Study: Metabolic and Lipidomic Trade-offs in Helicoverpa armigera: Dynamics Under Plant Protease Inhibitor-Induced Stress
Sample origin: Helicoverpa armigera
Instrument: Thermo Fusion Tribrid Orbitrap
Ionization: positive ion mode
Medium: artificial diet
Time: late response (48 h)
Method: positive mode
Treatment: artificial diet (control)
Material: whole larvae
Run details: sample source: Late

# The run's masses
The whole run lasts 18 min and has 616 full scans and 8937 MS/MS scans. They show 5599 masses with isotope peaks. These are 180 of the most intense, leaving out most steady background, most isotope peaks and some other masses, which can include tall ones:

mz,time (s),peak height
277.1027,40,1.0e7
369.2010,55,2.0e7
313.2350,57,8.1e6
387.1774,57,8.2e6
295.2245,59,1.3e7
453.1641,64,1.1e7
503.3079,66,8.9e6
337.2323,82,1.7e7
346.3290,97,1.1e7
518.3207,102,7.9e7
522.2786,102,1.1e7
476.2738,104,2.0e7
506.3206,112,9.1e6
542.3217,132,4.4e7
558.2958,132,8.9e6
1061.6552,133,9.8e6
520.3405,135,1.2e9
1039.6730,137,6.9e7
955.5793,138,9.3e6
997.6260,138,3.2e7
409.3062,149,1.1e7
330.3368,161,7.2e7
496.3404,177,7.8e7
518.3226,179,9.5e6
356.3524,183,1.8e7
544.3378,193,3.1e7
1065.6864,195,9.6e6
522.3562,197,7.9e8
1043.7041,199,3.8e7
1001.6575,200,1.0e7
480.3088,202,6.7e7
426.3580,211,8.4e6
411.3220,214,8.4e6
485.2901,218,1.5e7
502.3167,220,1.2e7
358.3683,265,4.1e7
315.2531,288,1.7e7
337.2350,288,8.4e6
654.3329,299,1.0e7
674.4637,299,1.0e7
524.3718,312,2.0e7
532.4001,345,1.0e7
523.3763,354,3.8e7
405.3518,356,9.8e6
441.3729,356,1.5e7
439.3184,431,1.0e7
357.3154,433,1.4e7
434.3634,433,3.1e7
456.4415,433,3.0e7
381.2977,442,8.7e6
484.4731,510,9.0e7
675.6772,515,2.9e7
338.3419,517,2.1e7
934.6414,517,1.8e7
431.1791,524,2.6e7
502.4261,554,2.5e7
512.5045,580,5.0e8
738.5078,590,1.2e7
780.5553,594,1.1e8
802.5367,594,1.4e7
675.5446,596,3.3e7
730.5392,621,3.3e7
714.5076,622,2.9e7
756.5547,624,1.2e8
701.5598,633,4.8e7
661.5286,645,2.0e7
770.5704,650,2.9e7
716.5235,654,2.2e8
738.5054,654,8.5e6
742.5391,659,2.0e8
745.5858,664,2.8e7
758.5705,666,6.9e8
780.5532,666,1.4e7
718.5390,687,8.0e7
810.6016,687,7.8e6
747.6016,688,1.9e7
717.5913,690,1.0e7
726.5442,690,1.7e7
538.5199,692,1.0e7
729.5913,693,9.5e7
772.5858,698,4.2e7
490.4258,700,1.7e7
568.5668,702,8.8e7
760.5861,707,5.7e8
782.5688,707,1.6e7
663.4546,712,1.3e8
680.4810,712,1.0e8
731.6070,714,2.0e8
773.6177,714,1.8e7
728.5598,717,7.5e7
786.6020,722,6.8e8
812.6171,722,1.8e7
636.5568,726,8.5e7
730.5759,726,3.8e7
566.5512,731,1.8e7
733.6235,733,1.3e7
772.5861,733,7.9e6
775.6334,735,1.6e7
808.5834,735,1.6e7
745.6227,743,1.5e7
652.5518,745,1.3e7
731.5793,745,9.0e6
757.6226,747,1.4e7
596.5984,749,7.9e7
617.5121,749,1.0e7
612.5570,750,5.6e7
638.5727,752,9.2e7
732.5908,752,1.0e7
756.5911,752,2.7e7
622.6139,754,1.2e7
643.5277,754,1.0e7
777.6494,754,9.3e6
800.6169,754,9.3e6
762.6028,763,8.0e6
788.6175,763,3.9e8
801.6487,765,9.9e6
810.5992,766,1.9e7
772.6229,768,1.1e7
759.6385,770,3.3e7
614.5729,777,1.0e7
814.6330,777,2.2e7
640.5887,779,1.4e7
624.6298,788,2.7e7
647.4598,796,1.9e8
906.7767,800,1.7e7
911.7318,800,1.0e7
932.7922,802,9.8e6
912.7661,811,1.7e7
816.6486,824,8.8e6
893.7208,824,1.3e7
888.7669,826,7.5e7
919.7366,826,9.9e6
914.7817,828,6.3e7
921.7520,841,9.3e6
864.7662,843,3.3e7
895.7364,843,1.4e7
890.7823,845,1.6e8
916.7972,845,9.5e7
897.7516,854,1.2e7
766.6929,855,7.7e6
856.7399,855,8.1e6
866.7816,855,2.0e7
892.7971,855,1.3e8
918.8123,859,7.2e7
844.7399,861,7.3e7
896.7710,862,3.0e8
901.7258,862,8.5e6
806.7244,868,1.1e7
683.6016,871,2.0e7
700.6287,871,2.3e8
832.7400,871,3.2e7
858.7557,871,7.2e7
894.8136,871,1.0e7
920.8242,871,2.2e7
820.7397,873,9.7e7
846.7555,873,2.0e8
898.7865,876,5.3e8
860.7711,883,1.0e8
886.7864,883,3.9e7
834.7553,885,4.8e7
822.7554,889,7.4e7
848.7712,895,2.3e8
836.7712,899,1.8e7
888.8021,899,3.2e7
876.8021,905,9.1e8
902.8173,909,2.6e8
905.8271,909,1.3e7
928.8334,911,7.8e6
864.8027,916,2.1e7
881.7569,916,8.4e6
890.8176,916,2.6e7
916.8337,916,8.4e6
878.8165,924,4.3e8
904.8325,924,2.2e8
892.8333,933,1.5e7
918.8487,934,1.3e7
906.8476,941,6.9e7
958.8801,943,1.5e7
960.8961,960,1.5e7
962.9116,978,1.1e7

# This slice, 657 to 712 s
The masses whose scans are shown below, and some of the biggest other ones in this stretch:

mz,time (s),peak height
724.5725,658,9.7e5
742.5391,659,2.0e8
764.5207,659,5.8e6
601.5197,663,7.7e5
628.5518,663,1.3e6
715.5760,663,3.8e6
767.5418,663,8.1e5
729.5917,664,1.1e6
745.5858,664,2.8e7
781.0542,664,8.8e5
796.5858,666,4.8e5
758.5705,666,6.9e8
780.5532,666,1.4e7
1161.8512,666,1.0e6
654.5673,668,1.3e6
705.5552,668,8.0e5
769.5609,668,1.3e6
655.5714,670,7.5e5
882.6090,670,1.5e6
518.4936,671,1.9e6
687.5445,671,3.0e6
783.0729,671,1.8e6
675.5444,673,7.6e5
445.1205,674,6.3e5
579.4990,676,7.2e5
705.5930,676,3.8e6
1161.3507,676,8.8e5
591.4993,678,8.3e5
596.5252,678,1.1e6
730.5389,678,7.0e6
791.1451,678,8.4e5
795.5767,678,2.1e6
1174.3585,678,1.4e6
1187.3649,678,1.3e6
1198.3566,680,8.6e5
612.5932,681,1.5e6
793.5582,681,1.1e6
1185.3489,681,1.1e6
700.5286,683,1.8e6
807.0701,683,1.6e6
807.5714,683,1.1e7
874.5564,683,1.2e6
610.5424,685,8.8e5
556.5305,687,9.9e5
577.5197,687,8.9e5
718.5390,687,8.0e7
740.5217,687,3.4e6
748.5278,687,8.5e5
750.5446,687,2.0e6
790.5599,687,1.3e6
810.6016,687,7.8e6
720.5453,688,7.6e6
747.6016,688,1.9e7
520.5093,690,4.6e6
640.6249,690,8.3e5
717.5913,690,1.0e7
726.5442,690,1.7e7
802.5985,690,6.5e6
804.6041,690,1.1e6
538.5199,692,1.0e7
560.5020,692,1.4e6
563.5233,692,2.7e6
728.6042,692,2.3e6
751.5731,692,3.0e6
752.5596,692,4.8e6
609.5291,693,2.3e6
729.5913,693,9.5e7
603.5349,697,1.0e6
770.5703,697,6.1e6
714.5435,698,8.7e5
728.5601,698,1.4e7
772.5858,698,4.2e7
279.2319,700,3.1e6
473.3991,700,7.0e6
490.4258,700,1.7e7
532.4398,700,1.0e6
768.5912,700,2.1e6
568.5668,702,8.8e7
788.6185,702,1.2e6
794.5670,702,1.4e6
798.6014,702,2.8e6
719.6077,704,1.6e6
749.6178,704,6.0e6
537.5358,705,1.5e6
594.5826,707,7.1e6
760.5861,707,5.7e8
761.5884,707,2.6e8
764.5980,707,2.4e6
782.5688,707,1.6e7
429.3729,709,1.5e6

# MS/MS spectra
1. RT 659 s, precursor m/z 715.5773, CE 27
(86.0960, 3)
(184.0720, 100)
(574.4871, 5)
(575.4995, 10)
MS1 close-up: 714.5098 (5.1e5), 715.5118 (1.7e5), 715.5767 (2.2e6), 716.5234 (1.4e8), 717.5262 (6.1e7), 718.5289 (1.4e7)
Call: Level 3: SM 35:2;O2 | C40H79N2O6P | [M+H]+. Only the total of carbons and double bonds is known.

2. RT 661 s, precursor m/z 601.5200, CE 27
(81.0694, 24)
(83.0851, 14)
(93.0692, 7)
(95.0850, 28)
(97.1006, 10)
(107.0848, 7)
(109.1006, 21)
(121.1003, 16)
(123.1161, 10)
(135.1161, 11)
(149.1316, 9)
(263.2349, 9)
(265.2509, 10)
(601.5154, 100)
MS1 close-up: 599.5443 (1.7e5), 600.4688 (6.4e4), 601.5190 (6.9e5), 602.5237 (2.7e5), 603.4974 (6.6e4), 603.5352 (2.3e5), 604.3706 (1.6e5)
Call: The ion is C39H69O4+. Estimated probability 1.00. Likely class: Glycerolipids.

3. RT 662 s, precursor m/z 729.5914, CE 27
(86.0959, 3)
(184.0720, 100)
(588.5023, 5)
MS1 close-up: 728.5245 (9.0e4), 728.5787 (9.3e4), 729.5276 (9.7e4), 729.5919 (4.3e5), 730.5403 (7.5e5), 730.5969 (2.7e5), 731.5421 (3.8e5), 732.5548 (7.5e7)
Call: Lipid SM 36:2;O2 (C41H81N2O6P, [M+H]+); chains and positions are not fixed. Estimated probability 0.98.

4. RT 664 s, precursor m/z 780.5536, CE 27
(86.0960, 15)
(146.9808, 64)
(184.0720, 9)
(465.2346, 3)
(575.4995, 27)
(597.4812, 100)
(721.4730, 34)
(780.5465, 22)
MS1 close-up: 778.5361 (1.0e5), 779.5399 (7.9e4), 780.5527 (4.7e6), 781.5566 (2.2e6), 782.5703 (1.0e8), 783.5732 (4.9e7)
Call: C42H80NNaO8P+; most likely C42H80NO8P as [M+Na]+. No structure assigned. Estimated probability 0.98. Likely class: Glycerophospholipids.

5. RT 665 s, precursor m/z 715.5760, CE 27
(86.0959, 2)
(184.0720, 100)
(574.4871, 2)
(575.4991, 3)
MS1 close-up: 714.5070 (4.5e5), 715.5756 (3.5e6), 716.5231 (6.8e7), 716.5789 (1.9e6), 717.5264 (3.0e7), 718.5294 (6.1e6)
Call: [M+H]+ of SM 35:2;O2, C40H79N2O6P (rule-based lipid annotation).

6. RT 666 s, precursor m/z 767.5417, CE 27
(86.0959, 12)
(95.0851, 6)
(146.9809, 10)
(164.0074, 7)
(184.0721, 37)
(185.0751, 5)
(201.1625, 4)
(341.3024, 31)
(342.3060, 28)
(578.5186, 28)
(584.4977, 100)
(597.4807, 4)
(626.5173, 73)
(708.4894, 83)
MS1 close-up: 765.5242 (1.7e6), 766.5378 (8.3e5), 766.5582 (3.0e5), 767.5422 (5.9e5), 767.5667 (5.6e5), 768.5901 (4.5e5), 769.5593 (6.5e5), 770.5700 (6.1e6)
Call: The ion is C43H77NO8P+. Estimated probability 0.96. Likely class: Glycerophospholipids. The selected precursor is its M+1 isotope peak.

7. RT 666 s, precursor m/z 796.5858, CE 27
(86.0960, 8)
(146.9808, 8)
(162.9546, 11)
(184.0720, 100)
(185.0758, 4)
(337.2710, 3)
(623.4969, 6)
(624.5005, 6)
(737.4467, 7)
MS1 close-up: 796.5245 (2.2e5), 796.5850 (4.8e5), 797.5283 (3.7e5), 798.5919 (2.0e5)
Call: C45H83NO8P+; most likely C45H82NO8P as [M+H]+. No structure assigned. Estimated probability 0.85. Likely class: Glycerophospholipids.

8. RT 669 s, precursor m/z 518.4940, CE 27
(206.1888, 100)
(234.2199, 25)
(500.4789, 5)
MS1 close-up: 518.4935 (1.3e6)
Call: The ion is C34H64NO2+. Estimated probability 1.00. Likely class: Fatty Acyls.

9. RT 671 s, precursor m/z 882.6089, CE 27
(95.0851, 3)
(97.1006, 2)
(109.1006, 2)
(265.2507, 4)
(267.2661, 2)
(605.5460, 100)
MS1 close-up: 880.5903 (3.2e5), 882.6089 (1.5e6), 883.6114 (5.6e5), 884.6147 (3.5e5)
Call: PI 36:1, C45H85O13P, [M+NH4]+; phosphatidylinositol by its class-specific fragments.

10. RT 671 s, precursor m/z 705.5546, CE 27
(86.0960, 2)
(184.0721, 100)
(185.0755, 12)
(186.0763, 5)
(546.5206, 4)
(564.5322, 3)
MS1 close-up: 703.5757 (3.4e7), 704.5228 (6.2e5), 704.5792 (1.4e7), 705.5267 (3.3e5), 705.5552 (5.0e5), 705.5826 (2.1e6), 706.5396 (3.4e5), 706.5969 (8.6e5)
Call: C38H78N2O7P+; most likely C38H77N2O7P as [M+H]+. No structure assigned. Estimated probability 0.74. The spectrum may be mixed.

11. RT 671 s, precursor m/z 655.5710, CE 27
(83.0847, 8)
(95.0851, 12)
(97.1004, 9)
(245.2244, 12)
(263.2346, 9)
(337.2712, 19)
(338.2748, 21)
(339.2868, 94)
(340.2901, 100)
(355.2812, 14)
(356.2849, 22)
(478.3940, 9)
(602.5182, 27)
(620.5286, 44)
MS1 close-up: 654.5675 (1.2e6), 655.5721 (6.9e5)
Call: The ion is C39H76NO6+. The selected precursor is its M+1 isotope peak.

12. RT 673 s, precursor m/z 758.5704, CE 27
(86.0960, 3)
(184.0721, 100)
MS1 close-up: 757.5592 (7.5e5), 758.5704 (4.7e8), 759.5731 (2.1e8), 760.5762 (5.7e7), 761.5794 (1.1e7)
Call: Appears at about the same time as scan 4, and the two masses fit one molecule, C42H80NO8P, as [M+Na]+ there and [M+H]+ here. Lipid PC 34:2 (C42H80NO8P, [M+H]+); chains and positions are not fixed. Estimated probability 0.99.

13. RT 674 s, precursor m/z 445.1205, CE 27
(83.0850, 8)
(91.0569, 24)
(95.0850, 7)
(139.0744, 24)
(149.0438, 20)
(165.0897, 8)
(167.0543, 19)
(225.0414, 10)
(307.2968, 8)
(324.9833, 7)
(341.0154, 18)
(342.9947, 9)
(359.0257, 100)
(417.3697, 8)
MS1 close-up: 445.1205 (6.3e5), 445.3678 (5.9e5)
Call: Reads as siloxane background ion. Estimated probability 0.58.

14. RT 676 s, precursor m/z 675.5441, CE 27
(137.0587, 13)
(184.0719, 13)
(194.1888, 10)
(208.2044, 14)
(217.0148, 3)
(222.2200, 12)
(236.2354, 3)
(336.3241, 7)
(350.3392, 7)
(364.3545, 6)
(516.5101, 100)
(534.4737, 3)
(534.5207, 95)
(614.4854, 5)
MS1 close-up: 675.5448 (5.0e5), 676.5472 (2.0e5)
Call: The ion is C37H76N2O6P+. Estimated probability 1.00. Likely class: Organic phosphoric acids and derivatives.

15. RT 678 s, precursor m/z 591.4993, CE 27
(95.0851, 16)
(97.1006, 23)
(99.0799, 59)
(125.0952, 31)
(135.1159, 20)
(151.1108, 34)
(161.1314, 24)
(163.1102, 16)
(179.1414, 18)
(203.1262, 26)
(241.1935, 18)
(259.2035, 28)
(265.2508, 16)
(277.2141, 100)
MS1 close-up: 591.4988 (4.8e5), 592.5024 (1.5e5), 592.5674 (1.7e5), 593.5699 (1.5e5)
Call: Ion formula probably C37H67O5+. Estimated probability 0.54.

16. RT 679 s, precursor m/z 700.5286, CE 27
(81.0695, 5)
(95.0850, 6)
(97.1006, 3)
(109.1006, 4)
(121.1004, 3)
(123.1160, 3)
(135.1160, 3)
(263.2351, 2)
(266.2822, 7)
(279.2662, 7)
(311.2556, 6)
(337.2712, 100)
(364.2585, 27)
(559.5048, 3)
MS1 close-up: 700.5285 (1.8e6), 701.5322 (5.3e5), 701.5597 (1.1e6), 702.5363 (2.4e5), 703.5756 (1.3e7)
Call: C39H74NO7P, seen as [M+H]+: PE O-34:3. Belongs to ether phosphatidylethanolamine.

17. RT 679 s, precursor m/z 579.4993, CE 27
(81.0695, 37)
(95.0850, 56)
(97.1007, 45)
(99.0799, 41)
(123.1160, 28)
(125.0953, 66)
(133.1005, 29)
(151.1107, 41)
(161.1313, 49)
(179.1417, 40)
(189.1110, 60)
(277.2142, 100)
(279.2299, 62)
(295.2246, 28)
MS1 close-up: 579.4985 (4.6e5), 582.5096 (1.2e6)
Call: Ion formula probably C36H67O5+. Another ion of the same compound would help confirm this. Estimated probability 0.52.

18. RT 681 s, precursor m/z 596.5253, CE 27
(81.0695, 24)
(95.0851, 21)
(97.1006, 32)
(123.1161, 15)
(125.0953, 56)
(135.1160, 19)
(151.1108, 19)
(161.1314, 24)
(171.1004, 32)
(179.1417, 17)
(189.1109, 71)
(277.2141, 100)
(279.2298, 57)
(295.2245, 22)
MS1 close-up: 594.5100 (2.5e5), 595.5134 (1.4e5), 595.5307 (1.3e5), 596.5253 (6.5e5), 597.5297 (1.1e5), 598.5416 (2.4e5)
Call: Ion formula probably C36H70NO5+. This spectrum alone may not be enough to confirm it. Estimated probability 0.78.

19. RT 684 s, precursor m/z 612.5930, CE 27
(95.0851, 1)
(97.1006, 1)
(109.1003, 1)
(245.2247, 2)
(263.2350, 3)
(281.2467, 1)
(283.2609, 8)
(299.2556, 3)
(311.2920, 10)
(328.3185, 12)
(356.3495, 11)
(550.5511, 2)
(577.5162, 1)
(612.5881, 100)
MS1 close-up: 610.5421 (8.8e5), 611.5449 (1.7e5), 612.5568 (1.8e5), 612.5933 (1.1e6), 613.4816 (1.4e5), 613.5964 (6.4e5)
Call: The ion is C38H78NO4+. Estimated probability 0.94.

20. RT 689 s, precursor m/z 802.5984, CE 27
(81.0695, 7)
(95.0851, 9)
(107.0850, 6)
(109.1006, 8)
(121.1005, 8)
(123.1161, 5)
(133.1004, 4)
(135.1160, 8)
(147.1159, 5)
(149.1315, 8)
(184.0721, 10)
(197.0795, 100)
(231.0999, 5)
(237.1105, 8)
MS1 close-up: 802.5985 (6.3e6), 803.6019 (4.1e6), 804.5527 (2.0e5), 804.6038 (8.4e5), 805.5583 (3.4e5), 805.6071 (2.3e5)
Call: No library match. Formula: undetermined. Low-mass fragments fit 149.1315 C11H17+, 135.1160 C10H15+, 121.1005 C9H13+, 109.1006 C8H13+, 95.0851 C7H11+.

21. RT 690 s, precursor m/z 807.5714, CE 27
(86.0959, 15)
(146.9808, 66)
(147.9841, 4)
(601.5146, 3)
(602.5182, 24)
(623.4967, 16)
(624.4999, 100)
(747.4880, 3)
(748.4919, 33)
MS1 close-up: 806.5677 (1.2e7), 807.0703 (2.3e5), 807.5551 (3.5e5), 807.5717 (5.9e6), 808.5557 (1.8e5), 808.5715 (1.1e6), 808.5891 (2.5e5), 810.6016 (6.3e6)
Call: Tentatively the lipid PC O-36:4;O (C44H82NO8P, [M+Na]+). The selected precursor is its M+1 isotope peak. Estimated probability 0.63.

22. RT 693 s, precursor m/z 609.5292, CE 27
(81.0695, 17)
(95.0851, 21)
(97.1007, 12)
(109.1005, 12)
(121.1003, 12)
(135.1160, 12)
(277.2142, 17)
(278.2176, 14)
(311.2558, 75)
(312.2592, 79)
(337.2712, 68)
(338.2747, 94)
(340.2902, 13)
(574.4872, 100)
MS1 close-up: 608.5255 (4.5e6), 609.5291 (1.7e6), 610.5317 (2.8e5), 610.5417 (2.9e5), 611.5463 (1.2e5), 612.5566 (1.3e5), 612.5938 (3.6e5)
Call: Ion formula probably C37H70NO5+. The selected precursor is its M+1 isotope peak.

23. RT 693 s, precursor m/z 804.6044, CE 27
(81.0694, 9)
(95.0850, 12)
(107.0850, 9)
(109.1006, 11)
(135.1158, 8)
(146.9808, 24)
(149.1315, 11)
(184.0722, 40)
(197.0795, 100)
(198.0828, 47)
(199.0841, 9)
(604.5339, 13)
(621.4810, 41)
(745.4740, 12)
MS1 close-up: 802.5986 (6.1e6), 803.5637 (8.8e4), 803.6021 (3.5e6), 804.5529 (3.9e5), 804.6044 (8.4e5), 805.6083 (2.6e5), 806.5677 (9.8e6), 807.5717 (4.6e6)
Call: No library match. Formula: undetermined. Low-mass fragments fit 149.1315 C11H17+, 109.1006 C8H13+, 107.0850 C8H11+, 95.0850 C7H11+, 81.0694 C6H9+.

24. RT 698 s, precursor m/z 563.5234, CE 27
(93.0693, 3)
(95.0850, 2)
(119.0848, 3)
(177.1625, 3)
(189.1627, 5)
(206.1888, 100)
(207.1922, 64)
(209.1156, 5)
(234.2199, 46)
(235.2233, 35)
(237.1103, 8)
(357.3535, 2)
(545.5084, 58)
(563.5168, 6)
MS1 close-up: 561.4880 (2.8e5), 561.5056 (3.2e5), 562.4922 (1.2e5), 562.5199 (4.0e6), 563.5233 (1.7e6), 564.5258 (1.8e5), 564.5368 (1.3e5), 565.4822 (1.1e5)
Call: The ion is C36H68NO3+. The selected precursor is its M+1 isotope peak.

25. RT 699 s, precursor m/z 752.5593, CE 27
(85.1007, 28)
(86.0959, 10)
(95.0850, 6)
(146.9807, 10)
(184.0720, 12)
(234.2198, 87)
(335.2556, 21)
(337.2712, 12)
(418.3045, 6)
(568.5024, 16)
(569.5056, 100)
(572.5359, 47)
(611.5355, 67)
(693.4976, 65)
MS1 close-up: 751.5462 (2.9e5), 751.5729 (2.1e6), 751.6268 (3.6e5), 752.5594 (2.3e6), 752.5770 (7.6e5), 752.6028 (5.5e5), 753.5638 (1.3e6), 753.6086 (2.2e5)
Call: Ion formula probably C43H79NO7P+. Estimated probability 0.85.

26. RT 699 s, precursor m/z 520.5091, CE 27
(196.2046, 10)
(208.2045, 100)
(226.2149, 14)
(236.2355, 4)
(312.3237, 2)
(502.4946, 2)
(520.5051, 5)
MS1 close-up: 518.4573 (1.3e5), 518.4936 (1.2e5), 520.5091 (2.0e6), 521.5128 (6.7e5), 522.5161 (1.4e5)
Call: Likely the lipid Cer 34:1;O2 (C34H67NO3, [M+H-H2O]+). Estimated probability 0.78.

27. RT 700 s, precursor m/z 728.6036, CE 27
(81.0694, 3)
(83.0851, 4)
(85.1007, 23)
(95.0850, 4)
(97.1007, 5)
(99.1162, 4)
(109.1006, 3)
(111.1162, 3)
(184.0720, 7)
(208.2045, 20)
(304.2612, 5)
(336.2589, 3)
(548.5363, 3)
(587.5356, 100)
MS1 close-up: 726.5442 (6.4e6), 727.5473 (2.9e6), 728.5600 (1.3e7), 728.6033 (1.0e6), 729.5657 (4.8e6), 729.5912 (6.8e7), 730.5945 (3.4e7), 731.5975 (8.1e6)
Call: Likely the lipid HexCer 36:1;O2 (C42H81NO8, [M+H]+). Estimated probability 0.78. The spectrum may be mixed.

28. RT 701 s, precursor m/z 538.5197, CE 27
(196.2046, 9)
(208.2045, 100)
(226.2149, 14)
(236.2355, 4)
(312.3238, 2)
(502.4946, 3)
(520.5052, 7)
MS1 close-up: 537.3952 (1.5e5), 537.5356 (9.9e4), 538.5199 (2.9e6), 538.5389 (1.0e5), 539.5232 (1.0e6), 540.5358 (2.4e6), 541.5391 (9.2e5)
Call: Elutes with scan 26, and together they fit one molecule, C34H67NO3, as [M+H-H2O]+ there and [M+H]+ here. Tentatively the lipid Cer 34:1;O2 (C34H67NO3, [M+H]+). Estimated probability 0.70.

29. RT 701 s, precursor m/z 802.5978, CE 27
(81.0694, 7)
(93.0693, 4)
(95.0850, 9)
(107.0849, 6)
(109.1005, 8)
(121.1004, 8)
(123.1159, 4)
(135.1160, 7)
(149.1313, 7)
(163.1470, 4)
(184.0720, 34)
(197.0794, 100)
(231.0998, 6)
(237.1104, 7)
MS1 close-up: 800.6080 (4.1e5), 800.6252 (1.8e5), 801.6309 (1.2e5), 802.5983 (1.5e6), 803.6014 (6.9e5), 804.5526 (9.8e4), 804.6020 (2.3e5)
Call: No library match. Formula: undetermined. Low-mass fragments fit 135.1160 C10H15+, 121.1004 C9H13+, 109.1005 C8H13+, 95.0850 C7H11+, 81.0694 C6H9+.

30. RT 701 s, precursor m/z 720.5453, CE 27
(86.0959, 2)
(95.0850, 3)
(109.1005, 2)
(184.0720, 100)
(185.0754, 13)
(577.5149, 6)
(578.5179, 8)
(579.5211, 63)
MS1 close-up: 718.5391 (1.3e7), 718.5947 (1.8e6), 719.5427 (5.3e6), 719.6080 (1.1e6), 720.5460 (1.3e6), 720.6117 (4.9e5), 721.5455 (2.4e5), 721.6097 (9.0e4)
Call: Ion formula probably C39H77NO8P+. Estimated probability 0.88. Likely class: Glycerophospholipids. The selected precursor is its M+2 isotope peak.

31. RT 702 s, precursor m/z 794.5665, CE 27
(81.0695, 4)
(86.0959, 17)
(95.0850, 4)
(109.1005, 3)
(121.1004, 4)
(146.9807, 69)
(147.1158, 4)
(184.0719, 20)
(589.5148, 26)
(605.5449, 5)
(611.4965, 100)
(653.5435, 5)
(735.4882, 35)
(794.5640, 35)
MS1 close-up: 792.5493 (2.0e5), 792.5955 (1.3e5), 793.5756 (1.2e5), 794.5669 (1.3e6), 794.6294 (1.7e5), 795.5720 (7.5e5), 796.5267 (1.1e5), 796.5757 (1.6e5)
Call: Ion formula probably C43H82NNaO8P+. Estimated probability 0.67. Likely class: Glycerophospholipids.

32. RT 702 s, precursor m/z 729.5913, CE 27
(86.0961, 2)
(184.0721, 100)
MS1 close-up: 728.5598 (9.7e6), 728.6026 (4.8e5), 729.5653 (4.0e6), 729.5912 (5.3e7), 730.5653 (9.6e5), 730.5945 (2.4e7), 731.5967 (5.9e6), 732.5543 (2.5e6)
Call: Lipid SM 36:2;O2 (C41H81N2O6P, [M+H]+); chains and positions are not fixed. Estimated probability 0.97.

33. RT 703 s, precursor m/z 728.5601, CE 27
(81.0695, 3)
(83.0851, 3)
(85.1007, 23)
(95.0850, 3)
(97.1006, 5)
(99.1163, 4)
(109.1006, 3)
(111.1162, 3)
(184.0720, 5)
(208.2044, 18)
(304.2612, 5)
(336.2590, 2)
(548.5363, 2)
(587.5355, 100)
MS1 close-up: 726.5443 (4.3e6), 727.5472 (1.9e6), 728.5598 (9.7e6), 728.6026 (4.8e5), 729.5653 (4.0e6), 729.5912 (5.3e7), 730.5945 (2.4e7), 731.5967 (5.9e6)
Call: Tentatively the lipid PE O-36:3 (C41H78NO7P, [M+H]+). Estimated probability 0.54.

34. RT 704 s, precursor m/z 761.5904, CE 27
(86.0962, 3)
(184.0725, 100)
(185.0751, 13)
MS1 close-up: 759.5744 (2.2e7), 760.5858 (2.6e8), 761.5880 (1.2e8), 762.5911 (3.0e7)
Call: Likely the lipid PC 34:1 (C42H82NO8P, [M+H]+). The selected precursor is its M+1 isotope peak. Estimated probability 0.87.

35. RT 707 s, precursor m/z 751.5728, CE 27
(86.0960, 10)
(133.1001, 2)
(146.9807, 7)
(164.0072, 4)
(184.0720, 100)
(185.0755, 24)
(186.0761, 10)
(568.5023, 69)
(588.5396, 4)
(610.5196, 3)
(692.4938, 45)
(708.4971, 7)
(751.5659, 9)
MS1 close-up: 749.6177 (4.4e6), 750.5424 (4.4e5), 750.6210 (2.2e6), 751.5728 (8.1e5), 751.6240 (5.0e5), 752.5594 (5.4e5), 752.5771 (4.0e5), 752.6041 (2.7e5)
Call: Comes out with scan 32, and the two masses fit one molecule, C41H81N2O6P, as [M+H]+ there and [M+Na]+ here. The ion is then C41H81N2NaO6P+.

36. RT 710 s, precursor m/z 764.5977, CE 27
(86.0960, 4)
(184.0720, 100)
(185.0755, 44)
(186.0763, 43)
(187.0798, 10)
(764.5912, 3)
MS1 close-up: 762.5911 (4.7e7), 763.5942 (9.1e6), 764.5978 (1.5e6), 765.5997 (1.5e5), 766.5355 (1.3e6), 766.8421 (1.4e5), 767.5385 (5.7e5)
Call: Tentatively the lipid PC 34:0 (C42H84NO8P, [M+H]+). The selected precursor is its M+2 isotope peak. Estimated probability 0.66.

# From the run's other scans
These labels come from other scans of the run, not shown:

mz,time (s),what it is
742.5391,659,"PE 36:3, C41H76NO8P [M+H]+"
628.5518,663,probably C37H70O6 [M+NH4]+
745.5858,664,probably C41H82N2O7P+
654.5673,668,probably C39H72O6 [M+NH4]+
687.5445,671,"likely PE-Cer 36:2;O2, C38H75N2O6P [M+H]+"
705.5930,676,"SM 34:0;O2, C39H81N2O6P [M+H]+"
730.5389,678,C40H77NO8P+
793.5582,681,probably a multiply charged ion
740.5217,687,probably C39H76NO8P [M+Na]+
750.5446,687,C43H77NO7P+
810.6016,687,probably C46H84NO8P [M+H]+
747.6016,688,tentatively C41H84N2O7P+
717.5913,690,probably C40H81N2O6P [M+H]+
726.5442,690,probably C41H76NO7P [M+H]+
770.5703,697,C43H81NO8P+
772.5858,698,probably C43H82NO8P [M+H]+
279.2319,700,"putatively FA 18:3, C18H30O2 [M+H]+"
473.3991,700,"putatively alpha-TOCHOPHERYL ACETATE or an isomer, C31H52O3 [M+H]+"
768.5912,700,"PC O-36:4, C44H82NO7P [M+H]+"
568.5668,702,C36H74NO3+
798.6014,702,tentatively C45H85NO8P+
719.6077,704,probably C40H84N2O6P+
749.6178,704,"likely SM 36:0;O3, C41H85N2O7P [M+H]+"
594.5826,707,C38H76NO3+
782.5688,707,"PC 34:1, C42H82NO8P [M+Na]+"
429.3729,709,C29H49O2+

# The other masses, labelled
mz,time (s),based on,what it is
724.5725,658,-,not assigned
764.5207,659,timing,probably [M+Na]+ of the molecule that gives 742.5391 (PE 36:3)
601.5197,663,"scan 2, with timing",probably [M+H-2H2O]+ of the molecule that gives 654.5673 (C39H72O6)
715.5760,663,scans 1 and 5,"SM 35:2;O2, C40H79N2O6P [M+H]+"
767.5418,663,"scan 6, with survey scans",probably an isotope peak of 766.5393
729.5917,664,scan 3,"SM 36:2;O2, C41H81N2O6P [M+H]+"
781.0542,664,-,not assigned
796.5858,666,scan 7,probably C45H82NO8P [M+H]+
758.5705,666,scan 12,"PC 34:2, C42H80NO8P [M+H]+"
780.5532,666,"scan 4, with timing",probably [M+Na]+ of the molecule that gives 758.5705 (PC 34:2)
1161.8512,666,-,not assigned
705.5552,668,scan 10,probably C38H77N2O7P [M+H]+ (the spectrum may be mixed)
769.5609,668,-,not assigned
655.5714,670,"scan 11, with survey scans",probably an isotope peak of 654.5673
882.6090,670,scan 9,"PI 36:1, C45H85O13P [M+NH4]+"
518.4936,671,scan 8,C34H64NO2+
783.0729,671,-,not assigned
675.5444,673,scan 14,C37H76N2O6P+
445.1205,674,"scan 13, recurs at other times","probably a siloxane background ion (perhaps background, or a peak's tail)"
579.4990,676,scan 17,tentatively C36H67O5+
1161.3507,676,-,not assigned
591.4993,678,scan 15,tentatively C37H67O5+
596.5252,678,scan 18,tentatively C36H70NO5+
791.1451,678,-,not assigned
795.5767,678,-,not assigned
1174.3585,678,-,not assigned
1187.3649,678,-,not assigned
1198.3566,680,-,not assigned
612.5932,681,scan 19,C38H78NO4+
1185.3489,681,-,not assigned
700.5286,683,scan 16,"putatively PE O-34:3, C39H74NO7P [M+H]+"
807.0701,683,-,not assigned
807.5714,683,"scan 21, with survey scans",probably an isotope peak of 806.5676
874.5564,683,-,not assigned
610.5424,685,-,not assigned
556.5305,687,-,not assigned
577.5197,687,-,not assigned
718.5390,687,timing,probably [M+H]+ of the molecule that gives 740.5217 (C39H76NO8P)
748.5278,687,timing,probably [M+Na]+ of the molecule that gives 726.5442 (C41H76NO7P)
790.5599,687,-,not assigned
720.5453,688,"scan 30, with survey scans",probably an isotope peak of 718.5390
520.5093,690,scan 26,"likely Cer 34:1;O2, C34H67NO3 [M+H-H2O]+"
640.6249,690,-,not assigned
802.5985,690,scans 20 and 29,not assigned
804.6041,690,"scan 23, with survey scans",probably an isotope peak of 802.5985
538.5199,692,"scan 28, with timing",probably [M+H]+ of the molecule that gives 520.5093 (likely Cer 34:1;O2)
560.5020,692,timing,probably [M+Na]+ of the molecule that gives 520.5093 (likely Cer 34:1;O2)
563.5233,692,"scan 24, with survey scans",probably an isotope peak of 562.5199
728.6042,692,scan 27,"likely HexCer 36:1;O2, C42H81NO8 [M+H]+ (the spectrum may be mixed)"
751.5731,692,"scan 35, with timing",probably [M+Na]+ of the molecule that gives 729.5913 (SM 36:2;O2)
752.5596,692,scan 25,tentatively C43H79NO7P+
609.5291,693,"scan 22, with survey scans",probably an isotope peak of 608.5255
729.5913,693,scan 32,"SM 36:2;O2, C41H81N2O6P [M+H]+"
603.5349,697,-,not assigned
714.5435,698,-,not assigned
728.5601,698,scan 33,"tentatively PE O-36:3, C41H78NO7P [M+H]+"
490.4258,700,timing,probably [M+NH4]+ of the molecule that gives 473.3991 (putatively alpha-TOCHOPHERYL ACETATE or an isomer)
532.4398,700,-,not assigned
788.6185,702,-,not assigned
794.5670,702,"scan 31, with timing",probably [M+Na]+ of the molecule that gives 772.5858 (C43H82NO8P)
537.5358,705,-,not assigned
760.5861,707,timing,probably [M+H]+ of the molecule that gives 782.5688 (PC 34:1)
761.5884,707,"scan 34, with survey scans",probably an isotope peak of 760.5861
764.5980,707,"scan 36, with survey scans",probably an isotope peak of 760.5861

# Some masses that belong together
- At 659 s, 2 masses probably come from one molecule, PE 36:3 (C41H76NO8P): 742.5391 [M+H]+ and 764.5207 [M+Na]+.
- At 666 s, 2 masses probably come from one molecule, PC 34:2 (C42H80NO8P): 758.5705 [M+H]+ and 780.5532 [M+Na]+.
- At 668 s, 2 masses probably come from one molecule, C39H72O6: 654.5673 [M+NH4]+ and 601.5197 [M+H-2H2O]+.
- At 687 s, 2 masses probably come from one molecule, C39H76NO8P: 740.5217 [M+Na]+ and 718.5390 [M+H]+.
- At 690 s, 3 masses probably come from one molecule, likely Cer 34:1;O2 (C34H67NO3): 520.5093 [M+H-H2O]+, 538.5199 [M+H]+ and 560.5020 [M+Na]+.
- At 690 s, 2 masses probably come from one molecule, C41H76NO7P: 726.5442 [M+H]+ and 748.5278 [M+Na]+.
- At 693 s, 2 masses probably come from one molecule, SM 36:2;O2 (C41H81N2O6P): 729.5913 [M+H]+ and 751.5731 [M+Na]+.
- At 698 s, 2 masses probably come from one molecule, C43H82NO8P: 772.5858 [M+H]+ and 794.5670 [M+Na]+.
- At 700 s, 2 masses probably come from one molecule, putatively alpha-TOCHOPHERYL ACETATE or an isomer (C31H52O3): 473.3991 [M+H]+ and 490.4258 [M+NH4]+.
- At 707 s, 2 masses probably come from one molecule, PC 34:1 (C42H82NO8P): 782.5688 [M+Na]+ and 760.5861 [M+H]+.